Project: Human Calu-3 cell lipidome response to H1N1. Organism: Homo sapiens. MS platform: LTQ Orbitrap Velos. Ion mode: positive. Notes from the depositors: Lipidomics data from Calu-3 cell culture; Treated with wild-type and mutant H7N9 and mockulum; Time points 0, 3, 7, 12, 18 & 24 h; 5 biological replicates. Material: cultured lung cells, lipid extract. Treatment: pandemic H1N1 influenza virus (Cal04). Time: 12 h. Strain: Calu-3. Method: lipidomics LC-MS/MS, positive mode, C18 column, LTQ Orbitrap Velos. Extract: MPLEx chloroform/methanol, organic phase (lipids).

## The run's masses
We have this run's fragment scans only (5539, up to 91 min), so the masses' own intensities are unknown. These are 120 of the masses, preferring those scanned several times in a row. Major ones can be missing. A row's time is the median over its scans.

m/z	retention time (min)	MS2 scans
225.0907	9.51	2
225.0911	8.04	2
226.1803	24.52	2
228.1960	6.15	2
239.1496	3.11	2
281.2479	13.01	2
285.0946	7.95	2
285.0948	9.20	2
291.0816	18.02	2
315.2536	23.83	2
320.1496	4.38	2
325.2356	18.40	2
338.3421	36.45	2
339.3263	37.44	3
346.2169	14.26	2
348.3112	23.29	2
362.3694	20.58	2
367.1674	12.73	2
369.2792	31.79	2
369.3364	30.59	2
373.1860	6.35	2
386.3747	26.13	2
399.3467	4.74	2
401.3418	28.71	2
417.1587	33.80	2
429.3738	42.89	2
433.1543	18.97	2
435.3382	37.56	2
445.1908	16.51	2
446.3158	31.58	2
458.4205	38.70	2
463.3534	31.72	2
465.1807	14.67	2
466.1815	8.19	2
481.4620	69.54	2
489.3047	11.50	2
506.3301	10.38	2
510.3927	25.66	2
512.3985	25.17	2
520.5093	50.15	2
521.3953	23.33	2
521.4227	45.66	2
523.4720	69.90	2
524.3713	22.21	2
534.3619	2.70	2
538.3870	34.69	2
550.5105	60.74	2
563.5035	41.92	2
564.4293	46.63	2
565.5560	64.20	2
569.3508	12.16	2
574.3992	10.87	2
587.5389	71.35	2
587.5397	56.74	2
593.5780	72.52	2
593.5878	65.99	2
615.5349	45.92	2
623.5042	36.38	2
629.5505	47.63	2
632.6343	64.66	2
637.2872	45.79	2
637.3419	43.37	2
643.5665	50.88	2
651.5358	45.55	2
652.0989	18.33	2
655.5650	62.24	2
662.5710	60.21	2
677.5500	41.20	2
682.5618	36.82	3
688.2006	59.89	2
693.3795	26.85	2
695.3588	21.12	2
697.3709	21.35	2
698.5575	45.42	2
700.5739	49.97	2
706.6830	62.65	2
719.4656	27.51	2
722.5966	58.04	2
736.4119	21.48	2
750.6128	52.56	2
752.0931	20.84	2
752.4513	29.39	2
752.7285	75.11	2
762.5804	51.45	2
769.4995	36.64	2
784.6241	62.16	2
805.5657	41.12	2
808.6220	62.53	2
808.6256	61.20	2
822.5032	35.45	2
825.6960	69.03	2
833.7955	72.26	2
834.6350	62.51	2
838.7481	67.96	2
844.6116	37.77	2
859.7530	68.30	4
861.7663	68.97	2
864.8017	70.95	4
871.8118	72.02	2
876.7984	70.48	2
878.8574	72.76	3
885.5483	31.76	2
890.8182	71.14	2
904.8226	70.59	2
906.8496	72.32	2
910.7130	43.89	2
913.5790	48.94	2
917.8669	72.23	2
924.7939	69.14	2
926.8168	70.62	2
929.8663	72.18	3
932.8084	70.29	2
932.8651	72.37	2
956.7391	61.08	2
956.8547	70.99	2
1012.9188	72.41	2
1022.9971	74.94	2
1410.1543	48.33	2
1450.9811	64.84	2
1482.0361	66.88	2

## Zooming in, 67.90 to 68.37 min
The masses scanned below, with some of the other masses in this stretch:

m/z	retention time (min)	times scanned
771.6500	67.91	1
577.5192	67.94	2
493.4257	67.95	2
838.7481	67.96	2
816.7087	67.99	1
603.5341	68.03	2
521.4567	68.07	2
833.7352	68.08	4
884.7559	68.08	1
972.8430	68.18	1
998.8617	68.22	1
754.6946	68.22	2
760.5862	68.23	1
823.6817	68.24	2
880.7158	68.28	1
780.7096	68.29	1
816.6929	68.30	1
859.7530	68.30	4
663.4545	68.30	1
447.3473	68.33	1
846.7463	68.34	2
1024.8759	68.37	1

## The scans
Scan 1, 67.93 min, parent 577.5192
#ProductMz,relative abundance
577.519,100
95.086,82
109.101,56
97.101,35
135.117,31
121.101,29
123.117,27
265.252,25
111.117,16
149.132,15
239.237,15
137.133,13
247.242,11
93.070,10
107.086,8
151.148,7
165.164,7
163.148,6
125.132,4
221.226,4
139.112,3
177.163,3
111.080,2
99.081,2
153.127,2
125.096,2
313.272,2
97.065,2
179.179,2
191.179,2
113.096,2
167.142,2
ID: Fragment formulas: 135.117 C10H15+, 109.101 C8H13+, 97.101 C7H13+, 95.086 C7H11+. Composition C37H69O4+; not identified further. (p = 1.00) Class: Glycerolipids.

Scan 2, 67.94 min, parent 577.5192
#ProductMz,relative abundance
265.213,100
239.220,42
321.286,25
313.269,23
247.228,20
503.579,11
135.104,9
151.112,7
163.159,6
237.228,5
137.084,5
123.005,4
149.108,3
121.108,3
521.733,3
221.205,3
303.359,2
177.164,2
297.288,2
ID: Composition C37H69O4+; not identified further. A better scan would help confirm this.

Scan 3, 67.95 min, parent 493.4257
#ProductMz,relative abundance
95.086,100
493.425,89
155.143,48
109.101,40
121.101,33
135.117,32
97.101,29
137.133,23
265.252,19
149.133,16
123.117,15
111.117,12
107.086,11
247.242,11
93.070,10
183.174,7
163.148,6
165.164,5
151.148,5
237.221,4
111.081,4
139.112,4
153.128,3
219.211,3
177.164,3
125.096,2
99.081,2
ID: Assigned ions: 155.143 C10H19O+, 95.086 C7H11+. Composition C31H57O4+; not identified further. (p = 0.98)

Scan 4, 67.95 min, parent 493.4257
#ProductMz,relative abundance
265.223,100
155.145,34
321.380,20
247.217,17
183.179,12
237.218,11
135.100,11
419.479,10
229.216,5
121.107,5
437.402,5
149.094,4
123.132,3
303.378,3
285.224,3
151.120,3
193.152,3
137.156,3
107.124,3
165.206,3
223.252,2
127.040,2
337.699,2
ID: Composition C31H57O4+; not identified further. A better scan would help confirm this.

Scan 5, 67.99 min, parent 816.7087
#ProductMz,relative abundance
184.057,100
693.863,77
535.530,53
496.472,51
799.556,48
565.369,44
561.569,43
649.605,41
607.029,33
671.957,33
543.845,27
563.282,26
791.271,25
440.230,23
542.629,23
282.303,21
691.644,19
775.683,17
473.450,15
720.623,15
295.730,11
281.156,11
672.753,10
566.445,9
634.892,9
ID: Fragments: 775.683 C49H91O6+, 496.472 C31H62NO3+. Tentative composition C51H94NO6+. Much of the strong signal is not assigned to this ion.

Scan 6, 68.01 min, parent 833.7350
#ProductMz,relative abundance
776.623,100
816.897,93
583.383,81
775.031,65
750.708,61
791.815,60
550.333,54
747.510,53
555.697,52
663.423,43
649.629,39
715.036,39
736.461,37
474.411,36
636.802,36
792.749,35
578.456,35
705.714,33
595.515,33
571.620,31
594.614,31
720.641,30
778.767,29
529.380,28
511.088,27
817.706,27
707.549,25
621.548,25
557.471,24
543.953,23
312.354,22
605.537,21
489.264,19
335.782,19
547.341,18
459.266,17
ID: Tentative composition C51H97N2O6+. Another ion of the same compound would help confirm this. Much of the strong signal is not assigned to this ion.

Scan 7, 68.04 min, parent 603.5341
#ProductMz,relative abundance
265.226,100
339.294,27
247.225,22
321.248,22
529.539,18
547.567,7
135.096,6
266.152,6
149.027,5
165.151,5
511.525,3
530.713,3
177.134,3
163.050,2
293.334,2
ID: Composition C39H71O4+; not identified further. A better scan would help confirm this.

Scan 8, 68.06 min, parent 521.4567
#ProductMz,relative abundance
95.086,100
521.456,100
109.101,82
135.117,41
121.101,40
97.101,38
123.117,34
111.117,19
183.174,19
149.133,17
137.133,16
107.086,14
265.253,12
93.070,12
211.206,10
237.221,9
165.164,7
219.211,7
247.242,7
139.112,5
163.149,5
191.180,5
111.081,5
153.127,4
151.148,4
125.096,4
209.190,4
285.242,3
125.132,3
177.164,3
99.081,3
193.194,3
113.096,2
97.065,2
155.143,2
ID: Fragment formulas: 109.101 C8H13+, 95.086 C7H11+. Composition C33H61O4+; not identified further. (p = 1.00) Class: Glycerolipids.

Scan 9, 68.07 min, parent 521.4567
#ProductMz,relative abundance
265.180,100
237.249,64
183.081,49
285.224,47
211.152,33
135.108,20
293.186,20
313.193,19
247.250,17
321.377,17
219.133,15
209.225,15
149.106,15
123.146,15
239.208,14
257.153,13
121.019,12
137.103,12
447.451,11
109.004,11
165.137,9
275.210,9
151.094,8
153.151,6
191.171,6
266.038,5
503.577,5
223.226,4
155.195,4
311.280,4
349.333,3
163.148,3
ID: Composition C33H61O4+; not identified further. A better scan would help confirm this.

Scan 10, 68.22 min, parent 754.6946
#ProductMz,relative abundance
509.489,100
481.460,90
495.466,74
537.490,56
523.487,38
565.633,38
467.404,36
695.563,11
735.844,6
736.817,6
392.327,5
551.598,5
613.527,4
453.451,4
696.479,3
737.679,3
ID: Peaks explained: 537.490 C34H65O4+, 481.460 C31H61O3+. Tentative composition C46H92NO6+.

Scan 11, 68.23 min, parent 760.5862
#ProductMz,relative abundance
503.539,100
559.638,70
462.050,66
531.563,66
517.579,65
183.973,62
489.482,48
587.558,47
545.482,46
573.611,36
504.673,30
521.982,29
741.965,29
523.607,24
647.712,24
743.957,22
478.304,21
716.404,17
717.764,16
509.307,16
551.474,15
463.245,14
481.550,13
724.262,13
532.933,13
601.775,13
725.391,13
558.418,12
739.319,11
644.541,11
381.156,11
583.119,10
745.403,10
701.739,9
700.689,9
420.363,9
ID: Fragments: 587.558 C36H75O5+, 463.245 C22H40O8P+. Tentative composition C42H83NO8P+.

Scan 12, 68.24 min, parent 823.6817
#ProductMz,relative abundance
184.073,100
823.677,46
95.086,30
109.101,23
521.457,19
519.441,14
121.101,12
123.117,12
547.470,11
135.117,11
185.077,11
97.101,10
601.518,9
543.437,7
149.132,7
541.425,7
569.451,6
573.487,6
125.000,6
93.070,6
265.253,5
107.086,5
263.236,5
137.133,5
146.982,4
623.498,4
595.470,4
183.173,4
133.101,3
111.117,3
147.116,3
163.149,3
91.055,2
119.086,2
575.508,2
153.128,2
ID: Fragments with one fitting formula: 135.117 C10H15+, 123.117 C9H15+, 121.101 C9H13+, 109.101 C8H13+, 95.086 C7H11+.

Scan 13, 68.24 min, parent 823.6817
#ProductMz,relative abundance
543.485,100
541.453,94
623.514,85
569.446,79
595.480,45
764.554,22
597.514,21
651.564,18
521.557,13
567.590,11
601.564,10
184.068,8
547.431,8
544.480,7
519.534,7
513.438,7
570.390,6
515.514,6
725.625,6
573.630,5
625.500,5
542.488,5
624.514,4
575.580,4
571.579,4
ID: Assigned ions: 725.625 C51H81O2+, 567.590 C41H75+. Tentative composition C53H91O6+.

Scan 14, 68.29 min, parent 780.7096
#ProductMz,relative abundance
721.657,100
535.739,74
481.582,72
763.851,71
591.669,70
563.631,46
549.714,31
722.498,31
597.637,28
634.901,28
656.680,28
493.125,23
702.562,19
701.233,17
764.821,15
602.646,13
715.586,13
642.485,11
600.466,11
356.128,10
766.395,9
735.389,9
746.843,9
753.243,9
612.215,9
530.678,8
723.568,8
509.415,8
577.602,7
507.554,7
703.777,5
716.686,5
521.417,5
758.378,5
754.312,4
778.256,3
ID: Tentative composition C48H94NO6+.

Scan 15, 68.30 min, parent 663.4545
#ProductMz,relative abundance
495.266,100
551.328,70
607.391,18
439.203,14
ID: Neutral losses: C4H8 to 607.391. Assigned ions: 607.391 C38H56O4P+, 551.328 C34H48O4P+, 495.266 C30H40O4P+. [M+H]+ of C42H63O4P, probably Tris(2,4-di-tert-butylphenyl)phosphate, CC(C)(C)c1ccc(OP(=O)(Oc2ccc(C(C)(C)C)cc2C(C)(C)C)Oc2ccc(C(C)(C)C)cc2C(C)(C)C)c(C(C)(C)C)c1. (p = 0.80). Class: Organic phosphoric acids and derivatives.
Structure candidates for C42H63O4P [M+H]+, most likely first: Tris(2,4-di-tert-butylphenyl)phosphate, CC(C)(C)c1ccc(OP(=O)(Oc2ccc(C(C)(C)C)cc2C(C)(C)C)Oc2ccc(C(C)(C)C)cc2C(C)(C)C)c(C(C)(C)C)c1 0.80 | tris(3,5-ditert-butylphenyl) phosphate, CC(C)(C)c1cc(OP(=O)(Oc2cc(C(C)(C)C)cc(C(C)(C)C)c2)Oc2cc(C(C)(C)C)cc(C(C)(C)C)c2)cc(C(C)(C)C)c1 0.04 | something else 0.16

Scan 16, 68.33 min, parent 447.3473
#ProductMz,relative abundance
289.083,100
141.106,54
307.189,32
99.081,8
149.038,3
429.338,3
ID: Tentative composition C28H47O4+. Much of the strong signal is not assigned to this ion.

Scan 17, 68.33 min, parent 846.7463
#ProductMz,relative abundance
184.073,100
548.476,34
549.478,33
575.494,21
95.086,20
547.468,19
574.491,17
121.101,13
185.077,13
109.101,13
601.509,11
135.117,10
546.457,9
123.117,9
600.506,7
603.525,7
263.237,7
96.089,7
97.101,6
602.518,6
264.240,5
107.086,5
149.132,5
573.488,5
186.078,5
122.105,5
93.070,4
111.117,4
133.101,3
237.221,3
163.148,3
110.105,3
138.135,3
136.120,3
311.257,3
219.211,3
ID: Fragments with one fitting formula: 135.117 C10H15+, 123.117 C9H15+, 121.101 C9H13+, 109.101 C8H13+, 95.086 C7H11+.

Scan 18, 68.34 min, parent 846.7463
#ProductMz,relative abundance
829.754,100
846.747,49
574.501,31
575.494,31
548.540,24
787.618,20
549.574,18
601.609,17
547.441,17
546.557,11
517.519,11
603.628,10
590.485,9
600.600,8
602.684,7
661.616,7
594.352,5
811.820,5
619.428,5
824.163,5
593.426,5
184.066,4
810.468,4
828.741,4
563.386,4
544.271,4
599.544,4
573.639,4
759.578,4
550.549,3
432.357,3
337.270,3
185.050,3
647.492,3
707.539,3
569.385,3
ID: Tentative composition C53H98NO6+. The selected precursor is its M+2 isotope peak.

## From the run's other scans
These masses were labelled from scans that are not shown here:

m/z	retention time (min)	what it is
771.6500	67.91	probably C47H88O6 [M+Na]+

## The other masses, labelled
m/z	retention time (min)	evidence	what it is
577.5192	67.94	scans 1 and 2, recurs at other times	C37H69O4+ (perhaps background, or a peak's tail)
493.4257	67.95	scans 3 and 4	C31H57O4+
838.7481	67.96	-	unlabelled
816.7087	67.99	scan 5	tentatively C51H94NO6+ (the spectrum may be mixed)
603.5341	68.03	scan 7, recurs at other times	probably C39H71O4+ (perhaps background, or a peak's tail)
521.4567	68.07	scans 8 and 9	C33H61O4+
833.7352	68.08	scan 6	tentatively C51H97N2O6+ (the spectrum may be mixed)
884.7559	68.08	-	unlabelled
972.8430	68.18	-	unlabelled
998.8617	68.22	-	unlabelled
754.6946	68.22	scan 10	tentatively C46H92NO6+
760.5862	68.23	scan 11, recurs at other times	tentatively C42H83NO8P+ (perhaps background, or a peak's tail)
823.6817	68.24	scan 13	tentatively C53H91O6+
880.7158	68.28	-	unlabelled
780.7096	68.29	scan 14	tentatively C48H94NO6+
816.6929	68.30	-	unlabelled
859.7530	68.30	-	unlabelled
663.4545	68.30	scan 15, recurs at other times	likely Tris(2,4-di-tert-butylphenyl)phosphate, C42H63O4P [M+H]+, usually a lab contaminant (perhaps background, or a peak's tail)
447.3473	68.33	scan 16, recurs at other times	tentatively C28H47O4+ (the spectrum may be mixed) (perhaps background, or a peak's tail)
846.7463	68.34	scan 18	perhaps an isotope peak of C53H98NO6+
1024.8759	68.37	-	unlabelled